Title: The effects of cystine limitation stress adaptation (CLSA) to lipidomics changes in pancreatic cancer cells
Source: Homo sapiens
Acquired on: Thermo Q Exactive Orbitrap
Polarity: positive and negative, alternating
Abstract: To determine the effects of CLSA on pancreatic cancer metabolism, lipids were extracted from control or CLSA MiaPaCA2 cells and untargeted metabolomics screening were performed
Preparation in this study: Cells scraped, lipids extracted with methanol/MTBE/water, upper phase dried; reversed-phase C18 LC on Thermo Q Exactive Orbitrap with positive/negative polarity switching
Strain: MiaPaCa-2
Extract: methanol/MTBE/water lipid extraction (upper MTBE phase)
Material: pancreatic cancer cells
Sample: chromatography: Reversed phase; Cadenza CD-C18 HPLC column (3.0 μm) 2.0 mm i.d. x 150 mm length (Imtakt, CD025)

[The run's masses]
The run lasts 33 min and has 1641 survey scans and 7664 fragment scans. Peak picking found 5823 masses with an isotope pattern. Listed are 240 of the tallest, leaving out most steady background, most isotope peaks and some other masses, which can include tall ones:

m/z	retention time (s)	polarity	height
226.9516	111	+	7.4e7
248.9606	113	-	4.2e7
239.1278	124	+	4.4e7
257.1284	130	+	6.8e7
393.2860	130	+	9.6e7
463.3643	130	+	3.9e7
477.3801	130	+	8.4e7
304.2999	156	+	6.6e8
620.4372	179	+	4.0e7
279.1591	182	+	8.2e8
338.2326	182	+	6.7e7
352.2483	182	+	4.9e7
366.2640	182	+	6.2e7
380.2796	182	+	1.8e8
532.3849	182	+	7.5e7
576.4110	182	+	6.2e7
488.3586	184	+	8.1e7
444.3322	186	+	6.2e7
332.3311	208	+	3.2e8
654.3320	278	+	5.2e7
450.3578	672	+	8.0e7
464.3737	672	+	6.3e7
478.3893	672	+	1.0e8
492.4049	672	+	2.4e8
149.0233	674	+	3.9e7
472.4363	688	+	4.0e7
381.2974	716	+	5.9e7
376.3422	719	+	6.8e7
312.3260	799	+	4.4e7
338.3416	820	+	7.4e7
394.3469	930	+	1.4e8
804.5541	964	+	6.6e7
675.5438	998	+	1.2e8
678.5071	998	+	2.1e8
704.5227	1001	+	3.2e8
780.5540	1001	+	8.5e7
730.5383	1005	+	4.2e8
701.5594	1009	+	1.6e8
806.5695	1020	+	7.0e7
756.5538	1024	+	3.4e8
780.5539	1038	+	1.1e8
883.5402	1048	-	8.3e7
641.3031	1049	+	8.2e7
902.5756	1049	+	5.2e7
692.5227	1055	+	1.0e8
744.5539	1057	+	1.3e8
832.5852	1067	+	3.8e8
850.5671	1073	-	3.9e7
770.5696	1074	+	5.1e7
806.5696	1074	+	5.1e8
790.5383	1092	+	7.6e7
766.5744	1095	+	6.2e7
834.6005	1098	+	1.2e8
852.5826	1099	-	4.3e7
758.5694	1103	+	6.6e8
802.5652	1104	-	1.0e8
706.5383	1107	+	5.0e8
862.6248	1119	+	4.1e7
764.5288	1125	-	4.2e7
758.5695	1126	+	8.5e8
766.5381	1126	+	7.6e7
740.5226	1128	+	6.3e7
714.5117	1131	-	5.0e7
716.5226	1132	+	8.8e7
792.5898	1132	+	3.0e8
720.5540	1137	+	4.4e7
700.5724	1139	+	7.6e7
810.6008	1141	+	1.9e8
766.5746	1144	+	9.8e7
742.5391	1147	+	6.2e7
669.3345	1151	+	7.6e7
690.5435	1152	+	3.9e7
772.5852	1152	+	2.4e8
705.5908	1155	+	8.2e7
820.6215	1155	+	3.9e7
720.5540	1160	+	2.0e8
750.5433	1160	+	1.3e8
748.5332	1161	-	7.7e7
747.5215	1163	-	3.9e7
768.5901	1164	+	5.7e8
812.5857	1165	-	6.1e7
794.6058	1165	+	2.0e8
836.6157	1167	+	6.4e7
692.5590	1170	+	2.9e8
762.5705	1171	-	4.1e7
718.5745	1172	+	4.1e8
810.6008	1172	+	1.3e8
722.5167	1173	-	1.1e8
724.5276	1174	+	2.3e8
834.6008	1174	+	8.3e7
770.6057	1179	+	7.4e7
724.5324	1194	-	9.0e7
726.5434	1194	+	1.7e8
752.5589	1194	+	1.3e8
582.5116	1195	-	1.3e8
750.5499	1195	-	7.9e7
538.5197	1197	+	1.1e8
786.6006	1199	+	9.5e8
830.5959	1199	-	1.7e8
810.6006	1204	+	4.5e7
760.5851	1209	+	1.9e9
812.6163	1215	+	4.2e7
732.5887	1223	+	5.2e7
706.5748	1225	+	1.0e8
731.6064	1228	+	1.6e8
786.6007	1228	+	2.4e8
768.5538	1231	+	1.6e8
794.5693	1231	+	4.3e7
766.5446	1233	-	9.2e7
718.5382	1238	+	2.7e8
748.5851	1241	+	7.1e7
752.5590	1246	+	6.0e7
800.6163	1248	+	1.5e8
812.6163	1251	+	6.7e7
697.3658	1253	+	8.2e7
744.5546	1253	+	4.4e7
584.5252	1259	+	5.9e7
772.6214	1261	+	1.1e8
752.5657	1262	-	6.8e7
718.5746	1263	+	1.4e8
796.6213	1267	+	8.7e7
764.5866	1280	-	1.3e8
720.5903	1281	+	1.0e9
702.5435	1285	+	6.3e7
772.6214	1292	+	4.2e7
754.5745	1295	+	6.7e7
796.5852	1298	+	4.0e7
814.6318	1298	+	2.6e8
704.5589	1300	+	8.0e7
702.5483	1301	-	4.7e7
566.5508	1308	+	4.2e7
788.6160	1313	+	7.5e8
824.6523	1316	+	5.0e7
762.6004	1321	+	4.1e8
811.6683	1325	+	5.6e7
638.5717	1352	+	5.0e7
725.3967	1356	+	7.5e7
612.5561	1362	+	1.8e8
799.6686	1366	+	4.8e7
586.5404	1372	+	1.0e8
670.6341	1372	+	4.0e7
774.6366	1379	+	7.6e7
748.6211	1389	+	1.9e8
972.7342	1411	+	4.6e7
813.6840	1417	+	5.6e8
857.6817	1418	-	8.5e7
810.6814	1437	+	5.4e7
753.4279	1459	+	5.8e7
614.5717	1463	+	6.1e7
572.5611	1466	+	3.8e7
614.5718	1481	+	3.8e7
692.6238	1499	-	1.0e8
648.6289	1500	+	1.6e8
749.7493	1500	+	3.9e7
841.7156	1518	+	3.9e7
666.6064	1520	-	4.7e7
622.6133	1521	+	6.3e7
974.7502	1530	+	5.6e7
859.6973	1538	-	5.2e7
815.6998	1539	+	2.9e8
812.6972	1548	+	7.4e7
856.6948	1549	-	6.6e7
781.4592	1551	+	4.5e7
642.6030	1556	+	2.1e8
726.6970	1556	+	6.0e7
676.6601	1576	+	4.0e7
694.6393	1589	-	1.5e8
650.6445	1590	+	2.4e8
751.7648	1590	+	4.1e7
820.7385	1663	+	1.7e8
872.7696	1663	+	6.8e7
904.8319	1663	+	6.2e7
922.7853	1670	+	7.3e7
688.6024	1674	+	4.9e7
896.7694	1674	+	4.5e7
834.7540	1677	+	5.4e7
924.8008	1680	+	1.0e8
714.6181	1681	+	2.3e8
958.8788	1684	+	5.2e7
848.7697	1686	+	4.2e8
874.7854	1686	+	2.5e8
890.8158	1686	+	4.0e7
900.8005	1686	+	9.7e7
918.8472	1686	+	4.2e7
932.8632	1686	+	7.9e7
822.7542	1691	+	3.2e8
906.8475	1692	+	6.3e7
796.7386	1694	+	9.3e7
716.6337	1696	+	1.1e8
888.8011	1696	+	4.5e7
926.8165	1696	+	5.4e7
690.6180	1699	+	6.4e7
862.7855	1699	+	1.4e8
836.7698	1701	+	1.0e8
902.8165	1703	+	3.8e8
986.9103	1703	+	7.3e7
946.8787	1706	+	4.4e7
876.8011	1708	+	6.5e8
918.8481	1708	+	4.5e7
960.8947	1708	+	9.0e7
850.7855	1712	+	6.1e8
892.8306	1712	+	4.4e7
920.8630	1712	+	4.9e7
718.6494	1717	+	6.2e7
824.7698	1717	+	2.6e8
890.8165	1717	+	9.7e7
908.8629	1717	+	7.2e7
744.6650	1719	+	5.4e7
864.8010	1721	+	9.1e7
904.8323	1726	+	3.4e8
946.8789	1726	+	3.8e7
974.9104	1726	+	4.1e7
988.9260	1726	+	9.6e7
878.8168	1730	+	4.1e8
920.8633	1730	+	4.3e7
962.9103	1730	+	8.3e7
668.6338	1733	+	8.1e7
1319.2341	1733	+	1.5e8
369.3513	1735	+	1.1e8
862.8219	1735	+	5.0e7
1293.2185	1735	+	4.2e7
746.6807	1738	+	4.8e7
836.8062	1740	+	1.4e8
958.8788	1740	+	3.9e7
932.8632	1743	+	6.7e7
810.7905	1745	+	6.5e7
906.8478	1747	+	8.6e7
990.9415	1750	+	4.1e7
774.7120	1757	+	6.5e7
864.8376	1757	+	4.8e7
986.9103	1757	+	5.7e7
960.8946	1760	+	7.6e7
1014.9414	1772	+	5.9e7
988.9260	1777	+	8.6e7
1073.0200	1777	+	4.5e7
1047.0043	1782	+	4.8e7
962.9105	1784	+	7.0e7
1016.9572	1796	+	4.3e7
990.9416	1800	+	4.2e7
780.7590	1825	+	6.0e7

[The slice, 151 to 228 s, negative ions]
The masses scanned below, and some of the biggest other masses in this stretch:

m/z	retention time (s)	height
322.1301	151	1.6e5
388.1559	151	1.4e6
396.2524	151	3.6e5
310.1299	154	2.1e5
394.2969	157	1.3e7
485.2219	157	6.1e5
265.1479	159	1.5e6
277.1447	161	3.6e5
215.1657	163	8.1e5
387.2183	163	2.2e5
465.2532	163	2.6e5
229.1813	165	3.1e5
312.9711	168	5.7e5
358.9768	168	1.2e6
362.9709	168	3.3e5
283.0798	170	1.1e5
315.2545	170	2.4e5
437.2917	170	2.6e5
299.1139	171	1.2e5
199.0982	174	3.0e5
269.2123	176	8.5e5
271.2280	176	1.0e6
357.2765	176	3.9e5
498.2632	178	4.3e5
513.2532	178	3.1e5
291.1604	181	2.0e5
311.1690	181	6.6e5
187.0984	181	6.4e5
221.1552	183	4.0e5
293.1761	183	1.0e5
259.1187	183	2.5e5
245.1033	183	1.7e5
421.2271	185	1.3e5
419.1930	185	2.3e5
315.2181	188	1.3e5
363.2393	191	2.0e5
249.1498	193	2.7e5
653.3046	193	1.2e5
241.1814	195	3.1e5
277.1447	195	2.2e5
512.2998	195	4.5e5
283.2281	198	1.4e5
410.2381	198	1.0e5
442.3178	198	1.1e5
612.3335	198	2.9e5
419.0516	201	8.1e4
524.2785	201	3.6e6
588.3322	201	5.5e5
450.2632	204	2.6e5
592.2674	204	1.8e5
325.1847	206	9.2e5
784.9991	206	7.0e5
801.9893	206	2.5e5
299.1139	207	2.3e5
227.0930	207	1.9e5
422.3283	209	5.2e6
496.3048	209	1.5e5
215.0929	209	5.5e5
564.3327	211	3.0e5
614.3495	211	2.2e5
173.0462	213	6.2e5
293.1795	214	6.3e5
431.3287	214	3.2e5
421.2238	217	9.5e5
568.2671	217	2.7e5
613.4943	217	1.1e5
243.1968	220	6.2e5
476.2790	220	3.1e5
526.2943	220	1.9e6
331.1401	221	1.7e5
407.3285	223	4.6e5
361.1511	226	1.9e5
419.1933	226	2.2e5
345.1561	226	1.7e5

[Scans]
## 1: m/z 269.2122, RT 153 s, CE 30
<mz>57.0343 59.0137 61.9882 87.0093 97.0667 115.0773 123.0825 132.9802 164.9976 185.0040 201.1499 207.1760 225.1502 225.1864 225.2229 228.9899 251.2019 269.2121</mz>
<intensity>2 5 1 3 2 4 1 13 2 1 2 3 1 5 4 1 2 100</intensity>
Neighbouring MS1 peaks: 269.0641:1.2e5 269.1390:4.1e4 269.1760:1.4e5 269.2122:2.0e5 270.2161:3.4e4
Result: Composition C16H29O3-; not identified further. The spectrum may be mixed.
Peak formulas, by exact mass:
57.0343 C3H5O-
59.0137 C2H3O2-
87.0093 C3H3O3- (loss of C13H26)
97.0667 C6H9O- (loss of C10H20O2)
115.0773 C6H11O2- (loss of C10H18O)
123.0825 C8H11O- (loss of C8H18O2)
201.1499 C11H21O3- (loss of C5H8)
207.1760 C14H23O- (loss of C2H6O2)
225.1502 C13H21O3- (loss of C3H8)
225.1864 C14H25O2- (loss of C2H4O)
225.2229 C15H29O- (loss of CO2)
251.2019 C16H27O2- (loss of H2O)
269.2121 precursor

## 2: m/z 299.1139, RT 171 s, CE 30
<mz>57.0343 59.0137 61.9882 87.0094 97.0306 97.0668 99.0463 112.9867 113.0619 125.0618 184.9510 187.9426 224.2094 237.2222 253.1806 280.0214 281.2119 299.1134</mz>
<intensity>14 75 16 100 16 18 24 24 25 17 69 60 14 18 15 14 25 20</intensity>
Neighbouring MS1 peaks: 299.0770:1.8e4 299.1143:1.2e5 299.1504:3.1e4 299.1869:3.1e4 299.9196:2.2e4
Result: Ion formula probably C14H19O7-. A better scan would help confirm this.

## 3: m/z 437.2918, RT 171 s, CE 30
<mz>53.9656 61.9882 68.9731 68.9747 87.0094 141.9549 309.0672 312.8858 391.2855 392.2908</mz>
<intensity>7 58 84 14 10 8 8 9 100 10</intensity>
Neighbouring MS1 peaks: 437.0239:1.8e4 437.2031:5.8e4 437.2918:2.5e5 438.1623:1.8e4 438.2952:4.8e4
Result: Ion formula probably C25H41O6-. Some main peaks are unassigned, so the spectrum may be mixed.

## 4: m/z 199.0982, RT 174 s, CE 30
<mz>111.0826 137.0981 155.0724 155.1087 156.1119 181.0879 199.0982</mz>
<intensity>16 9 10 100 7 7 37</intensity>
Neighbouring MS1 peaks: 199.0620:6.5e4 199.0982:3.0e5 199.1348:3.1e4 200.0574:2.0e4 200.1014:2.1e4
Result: Ion formula probably C10H15O4-. The call may need more than this one scan.
Peak formulas, by exact mass:
111.0826 C7H11O- (loss of C3H4O3)
137.0981 C9H13O- (loss of CH2O3)
155.0724 C8H11O3- (loss of C2H4O)
155.1087 C9H15O2- (loss of CO2)
181.0879 C10H13O3- (loss of H2O)
199.0982 precursor
Ranked candidates for C10H16O4 [M-H]-:
2-hydroxy-6-oxo-3-prop-1-en-2-ylheptanoic acid, C=C(C)C(CCC(C)=O)C(O)C(=O)O, p=0.10
something else, p=0.90

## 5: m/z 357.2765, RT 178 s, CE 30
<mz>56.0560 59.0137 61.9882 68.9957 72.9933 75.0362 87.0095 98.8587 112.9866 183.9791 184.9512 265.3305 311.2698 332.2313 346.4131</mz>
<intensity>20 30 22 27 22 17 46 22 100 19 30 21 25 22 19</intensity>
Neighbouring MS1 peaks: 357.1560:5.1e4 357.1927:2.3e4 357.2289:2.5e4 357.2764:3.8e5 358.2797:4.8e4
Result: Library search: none. Formula: undetermined. Low-mass fragments fit 87.0095 C3H3O3-, 72.9933 C2HO3-, 59.0137 C2H3O2-.

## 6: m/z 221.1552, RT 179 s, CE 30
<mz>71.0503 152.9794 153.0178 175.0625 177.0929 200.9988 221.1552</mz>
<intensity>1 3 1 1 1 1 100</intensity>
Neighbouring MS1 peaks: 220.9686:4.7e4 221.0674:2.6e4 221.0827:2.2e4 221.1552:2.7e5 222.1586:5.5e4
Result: Ion formula probably C14H21O2-. A better scan would help confirm this.

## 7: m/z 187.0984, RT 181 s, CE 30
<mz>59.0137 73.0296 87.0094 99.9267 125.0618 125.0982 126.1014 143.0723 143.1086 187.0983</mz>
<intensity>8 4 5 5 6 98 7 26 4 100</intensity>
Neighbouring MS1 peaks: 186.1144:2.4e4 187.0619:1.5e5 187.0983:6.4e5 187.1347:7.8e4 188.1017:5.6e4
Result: Ion formula probably C9H15O4-. The call may need more than this one scan.
Peak formulas, by exact mass:
59.0137 C2H3O2- (loss of C7H12O2)
73.0296 C3H5O2- (loss of C6H10O2)
87.0094 C3H3O3- (loss of C6H12O)
125.0618 C7H9O2- (loss of C2H6O2)
125.0982 C8H13O- (loss of CH2O3)
143.0723 C7H11O3- (loss of C2H4O)
143.1086 C8H15O2- (loss of CO2)
187.0983 precursor

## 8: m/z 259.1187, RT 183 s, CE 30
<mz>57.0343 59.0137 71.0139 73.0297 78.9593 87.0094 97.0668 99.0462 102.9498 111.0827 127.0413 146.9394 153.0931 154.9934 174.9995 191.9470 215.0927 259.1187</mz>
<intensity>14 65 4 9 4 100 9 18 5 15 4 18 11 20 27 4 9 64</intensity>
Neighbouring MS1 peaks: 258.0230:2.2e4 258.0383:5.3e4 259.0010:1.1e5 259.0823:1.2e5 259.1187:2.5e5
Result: Ion formula probably C12H19O6-. The spectrum may be mixed.
Peak formulas, by exact mass:
57.0343 C3H5O-
59.0137 C2H3O2-
71.0139 C3H3O2- (loss of C9H16O4)
73.0297 C3H5O2- (loss of C9H14O4)
87.0094 C3H3O3- (loss of C9H16O3)
97.0668 C6H9O- (loss of C6H10O5)
99.0462 C5H7O2- (loss of C7H12O4)
153.0931 C9H13O2- (loss of C3H6O4)
215.0927 C10H15O5- (loss of C2H4O)
259.1187 precursor

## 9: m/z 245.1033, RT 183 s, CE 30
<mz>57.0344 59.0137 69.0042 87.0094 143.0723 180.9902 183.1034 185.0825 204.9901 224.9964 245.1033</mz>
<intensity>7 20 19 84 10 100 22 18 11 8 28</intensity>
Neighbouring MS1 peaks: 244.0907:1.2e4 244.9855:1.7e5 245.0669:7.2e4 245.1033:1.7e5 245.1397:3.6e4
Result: Composition C11H17O6-; not identified further. The spectrum may be mixed.
Peak formulas, by exact mass:
57.0344 C3H5O- (loss of C8H12O5)
59.0137 C2H3O2- (loss of C9H14O4)
87.0094 C3H3O3- (loss of C8H14O3)
143.0723 C7H11O3- (loss of C4H6O3)
183.1034 C10H15O3- (loss of CH2O3)
185.0825 C9H13O4- (loss of C2H4O2)
245.1033 precursor

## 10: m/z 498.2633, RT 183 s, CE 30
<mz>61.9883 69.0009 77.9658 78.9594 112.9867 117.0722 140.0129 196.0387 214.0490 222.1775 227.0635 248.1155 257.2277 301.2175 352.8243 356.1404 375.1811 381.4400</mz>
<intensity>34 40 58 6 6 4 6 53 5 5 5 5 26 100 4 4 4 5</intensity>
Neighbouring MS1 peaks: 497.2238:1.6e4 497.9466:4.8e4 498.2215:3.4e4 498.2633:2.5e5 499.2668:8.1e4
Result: Level 3: LPE 20:5 | C25H42NO7P | [M-H]-.
Peak formulas, by exact mass:
78.9594 O3P-
140.0129 C2H7NO4P-
196.0387 C5H11NO5P-
214.0490 C5H13NO6P-
257.2277 C19H29-
301.2175 C20H29O2- (loss of C5H12NO5P)

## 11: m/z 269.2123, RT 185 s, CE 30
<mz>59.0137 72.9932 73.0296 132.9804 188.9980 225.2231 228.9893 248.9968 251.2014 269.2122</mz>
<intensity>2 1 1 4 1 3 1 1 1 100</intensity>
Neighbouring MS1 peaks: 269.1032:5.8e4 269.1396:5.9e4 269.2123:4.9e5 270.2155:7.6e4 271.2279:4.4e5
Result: Composition C16H29O3-; not identified further.
Peak formulas, by exact mass:
59.0137 C2H3O2-
72.9932 C2HO3- (loss of C14H28)
73.0296 C3H5O2- (loss of C13H24O)
225.2231 C15H29O- (loss of CO2)
251.2014 C16H27O2- (loss of H2O)
269.2122 precursor

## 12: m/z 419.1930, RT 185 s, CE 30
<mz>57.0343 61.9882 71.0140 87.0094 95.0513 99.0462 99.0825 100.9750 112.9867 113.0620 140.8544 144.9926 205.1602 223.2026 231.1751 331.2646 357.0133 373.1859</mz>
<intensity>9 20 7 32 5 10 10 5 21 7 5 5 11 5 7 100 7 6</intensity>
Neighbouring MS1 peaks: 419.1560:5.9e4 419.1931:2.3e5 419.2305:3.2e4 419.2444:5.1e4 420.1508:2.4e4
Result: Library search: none. Formula: undetermined. Low-mass fragments fit 87.0094 C3H3O3-, 71.0140 C3H3O2-, 57.0343 C3H5O-.

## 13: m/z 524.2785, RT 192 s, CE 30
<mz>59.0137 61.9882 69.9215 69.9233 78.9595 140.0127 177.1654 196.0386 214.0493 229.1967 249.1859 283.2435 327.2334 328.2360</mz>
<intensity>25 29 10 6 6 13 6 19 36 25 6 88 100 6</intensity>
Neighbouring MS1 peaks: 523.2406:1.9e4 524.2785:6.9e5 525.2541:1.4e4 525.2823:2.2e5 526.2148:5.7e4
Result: Lipid: LPE 22:6 (C27H44NO7P, [M-H]-).
Peak formulas, by exact mass:
59.0137 C2H3O2-
78.9595 O3P-
140.0127 C2H7NO4P-
177.1654 C13H21-
196.0386 C5H11NO5P-
214.0493 C5H13NO6P-
229.1967 C17H25-
249.1859 C16H25O2-
283.2435 C21H31-
327.2334 C22H31O2- (loss of C5H12NO5P)

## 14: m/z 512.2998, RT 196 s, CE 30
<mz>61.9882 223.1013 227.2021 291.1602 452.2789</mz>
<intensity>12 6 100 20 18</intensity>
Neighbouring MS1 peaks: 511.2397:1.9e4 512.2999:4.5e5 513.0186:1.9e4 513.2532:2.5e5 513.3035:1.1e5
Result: LPC 14:0, C22H46NO7P, [M+HCOO]-; lysophosphatidylcholine by its class-specific fragments. The spectrum gives chain length, not branching or attachment site.
Peak formulas, by exact mass:
227.2021 C14H27O2-
452.2789 C21H43NO7P- (loss of C2H4O2)

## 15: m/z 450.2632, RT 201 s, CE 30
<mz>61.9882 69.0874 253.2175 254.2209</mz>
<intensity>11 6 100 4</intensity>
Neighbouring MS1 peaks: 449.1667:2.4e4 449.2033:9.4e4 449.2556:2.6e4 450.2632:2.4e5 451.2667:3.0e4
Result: Lipid: LPE 16:1 (C21H42NO7P, [M-H]-). Double-bond position and branching are not determined.
Peak formulas, by exact mass:
253.2175 C16H29O2- (loss of C5H12NO5P)

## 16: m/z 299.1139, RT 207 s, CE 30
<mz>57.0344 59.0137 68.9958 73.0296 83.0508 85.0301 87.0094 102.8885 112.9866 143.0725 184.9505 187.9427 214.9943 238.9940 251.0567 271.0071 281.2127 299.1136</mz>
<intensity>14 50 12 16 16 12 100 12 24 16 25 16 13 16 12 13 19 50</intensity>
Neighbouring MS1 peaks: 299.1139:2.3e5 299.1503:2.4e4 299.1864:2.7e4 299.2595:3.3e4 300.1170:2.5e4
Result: Composition C14H19O7-; not identified further.
Peak formulas, by exact mass:
57.0344 C3H5O-
59.0137 C2H3O2-
73.0296 C3H5O2-
83.0508 C5H7O-
85.0301 C4H5O2-
87.0094 C3H3O3-
251.0567 C12H11O6-
299.1136 precursor

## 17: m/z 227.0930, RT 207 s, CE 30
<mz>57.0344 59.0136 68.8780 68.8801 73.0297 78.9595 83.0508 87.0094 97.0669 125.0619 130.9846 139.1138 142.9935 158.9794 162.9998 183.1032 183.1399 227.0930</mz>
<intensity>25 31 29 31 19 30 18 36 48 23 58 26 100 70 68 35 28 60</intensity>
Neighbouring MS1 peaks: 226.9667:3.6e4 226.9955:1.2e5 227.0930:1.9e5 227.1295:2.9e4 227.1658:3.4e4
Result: Ion formula probably C11H15O5-. Another ion of the same compound would help confirm this. The spectrum may be mixed.

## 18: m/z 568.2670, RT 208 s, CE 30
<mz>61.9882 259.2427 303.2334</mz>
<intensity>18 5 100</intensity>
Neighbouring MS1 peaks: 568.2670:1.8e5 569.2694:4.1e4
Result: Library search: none. Candidate ion formulas, none certain: C30H38N3O8-, score 0.39; C20H47N3O11PS-, score 0.27.

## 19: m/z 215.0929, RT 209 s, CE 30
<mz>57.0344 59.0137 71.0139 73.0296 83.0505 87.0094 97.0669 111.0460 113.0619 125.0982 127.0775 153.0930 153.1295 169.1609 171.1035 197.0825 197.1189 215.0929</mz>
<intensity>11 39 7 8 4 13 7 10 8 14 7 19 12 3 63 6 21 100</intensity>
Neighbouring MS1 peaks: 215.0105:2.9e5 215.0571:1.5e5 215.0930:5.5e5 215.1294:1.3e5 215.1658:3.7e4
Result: Ion formula probably C10H15O5-. The spectrum may be mixed.
Peak formulas, by exact mass:
57.0344 C3H5O- (loss of C7H10O4)
59.0137 C2H3O2- (loss of C8H12O3)
71.0139 C3H3O2- (loss of C7H12O3)
73.0296 C3H5O2- (loss of C7H10O3)
83.0505 C5H7O- (loss of C5H8O4)
87.0094 C3H3O3- (loss of C7H12O2)
97.0669 C6H9O- (loss of C4H6O4)
111.0460 C6H7O2- (loss of C4H8O3)
113.0619 C6H9O2- (loss of C4H6O3)
125.0982 C8H13O- (loss of C2H2O4)
127.0775 C7H11O2- (loss of C3H4O3)
153.0930 C9H13O2- (loss of CH2O3)
171.1035 C9H15O3- (loss of CO2)
197.0825 C10H13O4- (loss of H2O)
215.0929 precursor

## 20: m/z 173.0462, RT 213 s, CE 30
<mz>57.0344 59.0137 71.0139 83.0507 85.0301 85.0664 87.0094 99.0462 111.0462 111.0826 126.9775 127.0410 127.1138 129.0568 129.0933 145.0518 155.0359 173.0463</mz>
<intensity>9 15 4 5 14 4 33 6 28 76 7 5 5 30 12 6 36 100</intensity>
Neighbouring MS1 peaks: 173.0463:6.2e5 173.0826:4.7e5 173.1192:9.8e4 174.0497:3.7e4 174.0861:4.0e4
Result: Composition C7H9O5-; not identified further.
Peak formulas, by exact mass:
57.0344 C3H5O- (loss of C4H4O4)
59.0137 C2H3O2- (loss of C5H6O3)
71.0139 C3H3O2- (loss of C4H6O3)
83.0507 C5H7O- (loss of C2H2O4)
85.0301 C4H5O2- (loss of C3H4O3)
85.0664 C5H9O- (loss of C2O4)
87.0094 C3H3O3- (loss of C4H6O2)
99.0462 C5H7O2- (loss of C2H2O3)
111.0462 C6H7O2- (loss of CH2O3)
127.0410 C6H7O3- (loss of CH2O2)
129.0568 C6H9O3- (loss of CO2)
145.0518 C6H9O4- (loss of CO)
155.0359 C7H7O4- (loss of H2O)
173.0463 precursor

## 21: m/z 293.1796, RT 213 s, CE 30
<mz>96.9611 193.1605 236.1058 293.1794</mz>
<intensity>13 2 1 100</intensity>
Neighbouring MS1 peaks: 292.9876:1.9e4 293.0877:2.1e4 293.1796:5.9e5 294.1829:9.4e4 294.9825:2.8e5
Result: C14H29O4S-; most likely C14H30O4S as [M-H]-. No structure assigned. Likely class: Organic sulfuric acids and derivatives. A better scan would help confirm this.
Peak formulas, by exact mass:
96.9611 HO4S- (loss of C14H28)
193.1605 C13H21O-
293.1794 precursor
Ranked candidates for C14H30O4S [M-H]-:
sodium-tetradecyl-sulfate, CCCCC(CC)CCC(CC(C)C)OS(=O)(=O)O, p=0.38
Myristyl sulfate, CCCCCCCCCCCCCCOS(=O)(=O)O, p=0.27
something else, p=0.35

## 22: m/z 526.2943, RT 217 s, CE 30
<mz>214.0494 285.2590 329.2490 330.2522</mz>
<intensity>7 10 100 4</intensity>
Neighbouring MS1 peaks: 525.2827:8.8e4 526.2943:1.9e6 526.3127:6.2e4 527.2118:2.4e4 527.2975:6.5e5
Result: LPE 22:5, C27H46NO7P, [M-H]-; lysophosphatidylethanolamine by its class-specific fragments.
Peak formulas, by exact mass:
214.0494 C5H13NO6P-
285.2590 C21H33-
329.2490 C22H33O2- (loss of C5H12NO5P)

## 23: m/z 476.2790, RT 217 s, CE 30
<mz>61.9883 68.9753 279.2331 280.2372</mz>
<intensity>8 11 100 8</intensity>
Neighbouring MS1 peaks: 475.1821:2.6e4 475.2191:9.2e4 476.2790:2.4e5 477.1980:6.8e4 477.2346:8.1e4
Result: C23H43NO7P-; most likely C23H44NO7P as [M-H]-. No structure assigned. Likely class: Glycerophospholipids.
Peak formulas, by exact mass:
279.2331 C18H31O2- (loss of C5H12NO5P)

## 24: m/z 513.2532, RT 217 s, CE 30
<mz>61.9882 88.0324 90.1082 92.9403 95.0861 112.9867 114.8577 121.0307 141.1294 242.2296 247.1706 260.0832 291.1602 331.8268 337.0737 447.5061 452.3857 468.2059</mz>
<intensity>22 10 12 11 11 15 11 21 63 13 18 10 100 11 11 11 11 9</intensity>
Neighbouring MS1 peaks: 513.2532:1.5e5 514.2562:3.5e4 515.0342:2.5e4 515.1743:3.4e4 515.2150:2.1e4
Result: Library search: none. Formula: undetermined. Low-mass fragments fit 141.1294 C9H17O-, 95.0861 C7H11-.

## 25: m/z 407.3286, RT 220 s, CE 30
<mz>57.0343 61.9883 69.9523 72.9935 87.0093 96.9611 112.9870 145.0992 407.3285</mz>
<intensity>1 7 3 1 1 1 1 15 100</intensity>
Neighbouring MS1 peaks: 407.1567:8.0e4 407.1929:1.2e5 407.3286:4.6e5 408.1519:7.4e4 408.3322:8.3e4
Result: Ion formula probably C24H43N2O3-.
Peak formulas, by exact mass:
57.0343 C3H5O-
72.9935 C2HO3-
87.0093 C3H3O3-
145.0992 C6H13N2O2-
407.3285 precursor

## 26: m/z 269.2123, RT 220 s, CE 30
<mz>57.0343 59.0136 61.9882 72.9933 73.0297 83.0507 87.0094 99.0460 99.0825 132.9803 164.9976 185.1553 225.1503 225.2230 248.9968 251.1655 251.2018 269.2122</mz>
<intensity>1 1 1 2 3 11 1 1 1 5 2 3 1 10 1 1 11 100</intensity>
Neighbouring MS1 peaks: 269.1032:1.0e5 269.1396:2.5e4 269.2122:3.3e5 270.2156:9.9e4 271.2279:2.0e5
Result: Composition C16H29O3-; not identified further. Likely class: Fatty Acyls.
Peak formulas, by exact mass:
57.0343 C3H5O-
59.0136 C2H3O2-
72.9933 C2HO3- (loss of C14H28)
73.0297 C3H5O2- (loss of C13H24O)
83.0507 C5H7O- (loss of C11H22O2)
87.0094 C3H3O3- (loss of C13H26)
99.0460 C5H7O2- (loss of C11H22O)
99.0825 C6H11O- (loss of C10H18O2)
185.1553 C11H21O2- (loss of C5H8O)
225.1503 C13H21O3- (loss of C3H8)
225.2230 C15H29O- (loss of CO2)
251.2018 C16H27O2- (loss of H2O)
269.2122 precursor

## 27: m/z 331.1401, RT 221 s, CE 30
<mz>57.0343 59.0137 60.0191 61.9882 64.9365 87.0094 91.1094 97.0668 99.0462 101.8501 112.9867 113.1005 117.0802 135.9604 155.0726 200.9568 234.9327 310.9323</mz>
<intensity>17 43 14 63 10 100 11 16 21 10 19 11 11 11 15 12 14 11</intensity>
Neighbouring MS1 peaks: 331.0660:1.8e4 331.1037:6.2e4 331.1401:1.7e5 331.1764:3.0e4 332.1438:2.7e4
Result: Ion formula probably C15H23O8-.

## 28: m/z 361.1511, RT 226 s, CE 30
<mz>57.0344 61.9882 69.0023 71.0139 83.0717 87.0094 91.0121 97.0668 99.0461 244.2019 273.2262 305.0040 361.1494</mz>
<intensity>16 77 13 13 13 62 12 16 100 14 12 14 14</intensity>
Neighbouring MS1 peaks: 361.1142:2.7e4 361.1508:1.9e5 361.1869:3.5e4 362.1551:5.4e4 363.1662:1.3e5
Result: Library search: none. Formula: undetermined. Low-mass fragments fit 87.0094 C3H3O3-, 71.0139 C3H3O2-, 57.0344 C3H5O-.

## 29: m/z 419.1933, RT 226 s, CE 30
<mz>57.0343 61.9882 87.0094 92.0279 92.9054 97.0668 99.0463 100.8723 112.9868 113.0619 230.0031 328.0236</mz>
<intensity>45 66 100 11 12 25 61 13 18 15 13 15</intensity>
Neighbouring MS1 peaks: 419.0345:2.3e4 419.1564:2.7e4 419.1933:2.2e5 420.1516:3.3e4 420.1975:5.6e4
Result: Probably not a sample metabolite as such: magnesium adduct ion, MgC18H34NO6Cl-.

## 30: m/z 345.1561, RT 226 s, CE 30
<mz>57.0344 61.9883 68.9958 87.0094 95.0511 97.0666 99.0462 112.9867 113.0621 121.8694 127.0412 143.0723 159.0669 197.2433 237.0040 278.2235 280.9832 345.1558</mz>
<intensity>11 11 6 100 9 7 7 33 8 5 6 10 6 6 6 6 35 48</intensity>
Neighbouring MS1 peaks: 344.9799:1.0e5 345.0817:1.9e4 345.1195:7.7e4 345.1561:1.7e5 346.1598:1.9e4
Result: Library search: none. Formula: undetermined. Low-mass fragments fit 143.0723 C7H11O3-, 97.0666 C6H9O-, 95.0511 C6H7O-, 87.0094 C3H3O3-, 57.0344 C3H5O-. The spectrum may be mixed.

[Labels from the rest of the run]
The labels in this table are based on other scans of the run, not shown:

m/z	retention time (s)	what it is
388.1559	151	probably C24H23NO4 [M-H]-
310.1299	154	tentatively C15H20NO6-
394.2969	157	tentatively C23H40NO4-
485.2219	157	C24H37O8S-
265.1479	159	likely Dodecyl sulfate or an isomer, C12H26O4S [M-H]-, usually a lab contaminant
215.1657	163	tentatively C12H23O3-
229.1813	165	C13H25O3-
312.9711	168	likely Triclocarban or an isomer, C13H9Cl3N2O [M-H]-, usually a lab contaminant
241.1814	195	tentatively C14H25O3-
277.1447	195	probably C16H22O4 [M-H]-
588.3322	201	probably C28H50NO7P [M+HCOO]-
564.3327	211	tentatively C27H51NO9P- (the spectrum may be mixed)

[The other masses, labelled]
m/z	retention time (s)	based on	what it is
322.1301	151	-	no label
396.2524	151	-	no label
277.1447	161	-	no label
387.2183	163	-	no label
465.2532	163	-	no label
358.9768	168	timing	probably [M+HCOO]- of the molecule that gives 312.9711 (likely Triclocarban or an isomer), usually a lab contaminant
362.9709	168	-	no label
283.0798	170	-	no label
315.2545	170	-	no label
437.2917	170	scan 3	tentatively C25H41O6- (the spectrum may be mixed)
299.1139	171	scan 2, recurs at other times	tentatively C14H19O7- (perhaps background, or a peak's tail)
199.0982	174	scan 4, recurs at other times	tentatively C10H15O4- (perhaps background, or a peak's tail)
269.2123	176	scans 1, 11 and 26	C16H29O3- (the spectrum may be mixed)
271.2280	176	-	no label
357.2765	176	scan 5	no label
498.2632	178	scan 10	LPE 20:5, C25H42NO7P [M-H]-
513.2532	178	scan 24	no label
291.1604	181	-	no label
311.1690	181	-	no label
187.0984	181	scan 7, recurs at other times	tentatively C9H15O4- (perhaps background, or a peak's tail)
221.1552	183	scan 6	tentatively C14H21O2-
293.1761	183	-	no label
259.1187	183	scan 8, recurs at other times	tentatively C12H19O6- (the spectrum may be mixed) (perhaps background, or a peak's tail)
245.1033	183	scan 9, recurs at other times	C11H17O6- (the spectrum may be mixed) (perhaps background, or a peak's tail)
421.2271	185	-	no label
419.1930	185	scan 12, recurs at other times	no label (perhaps background, or a peak's tail)
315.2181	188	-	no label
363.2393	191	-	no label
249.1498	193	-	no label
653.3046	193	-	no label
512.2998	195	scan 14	LPC 14:0, C22H46NO7P [M+HCOO]-
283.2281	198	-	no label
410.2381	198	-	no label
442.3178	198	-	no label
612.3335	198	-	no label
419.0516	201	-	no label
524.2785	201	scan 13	LPE 22:6, C27H44NO7P [M-H]-
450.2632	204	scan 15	LPE 16:1, C21H42NO7P [M-H]-
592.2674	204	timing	probably [M-H+HCOONa]- of the molecule that gives 524.2785 (LPE 22:6)
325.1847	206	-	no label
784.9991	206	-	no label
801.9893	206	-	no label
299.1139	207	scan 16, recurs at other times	C14H19O7- (perhaps background, or a peak's tail)
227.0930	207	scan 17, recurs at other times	tentatively C11H15O5- (the spectrum may be mixed) (perhaps background, or a peak's tail)
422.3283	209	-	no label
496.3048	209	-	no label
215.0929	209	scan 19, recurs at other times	tentatively C10H15O5- (the spectrum may be mixed) (perhaps background, or a peak's tail)
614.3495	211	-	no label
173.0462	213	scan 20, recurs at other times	C7H9O5- (perhaps background, or a peak's tail)
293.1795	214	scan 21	probably C14H30O4S [M-H]-
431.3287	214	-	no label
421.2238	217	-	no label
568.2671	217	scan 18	no label
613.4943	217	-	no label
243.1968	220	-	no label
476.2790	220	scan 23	probably C23H44NO7P [M-H]-
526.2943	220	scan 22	LPE 22:5, C27H46NO7P [M-H]-
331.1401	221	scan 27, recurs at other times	tentatively C15H23O8- (perhaps background, or a peak's tail)
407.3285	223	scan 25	tentatively C24H43N2O3-
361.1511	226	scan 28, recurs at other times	no label (perhaps background, or a peak's tail)
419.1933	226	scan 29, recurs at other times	probably a magnesium adduct ion (perhaps background, or a peak's tail)
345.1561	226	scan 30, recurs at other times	no label (perhaps background, or a peak's tail)

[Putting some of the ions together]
- At 168 s, 2 masses probably come from one molecule, likely Triclocarban or an isomer (C13H9Cl3N2O), usually a lab contaminant: 312.9711 [M-H]- and 358.9768 [M+HCOO]-.
- At 201 s, 2 masses probably come from one molecule, LPE 22:6 (C27H44NO7P): 524.2785 [M-H]- and 592.2674 [M-H+HCOONa]-.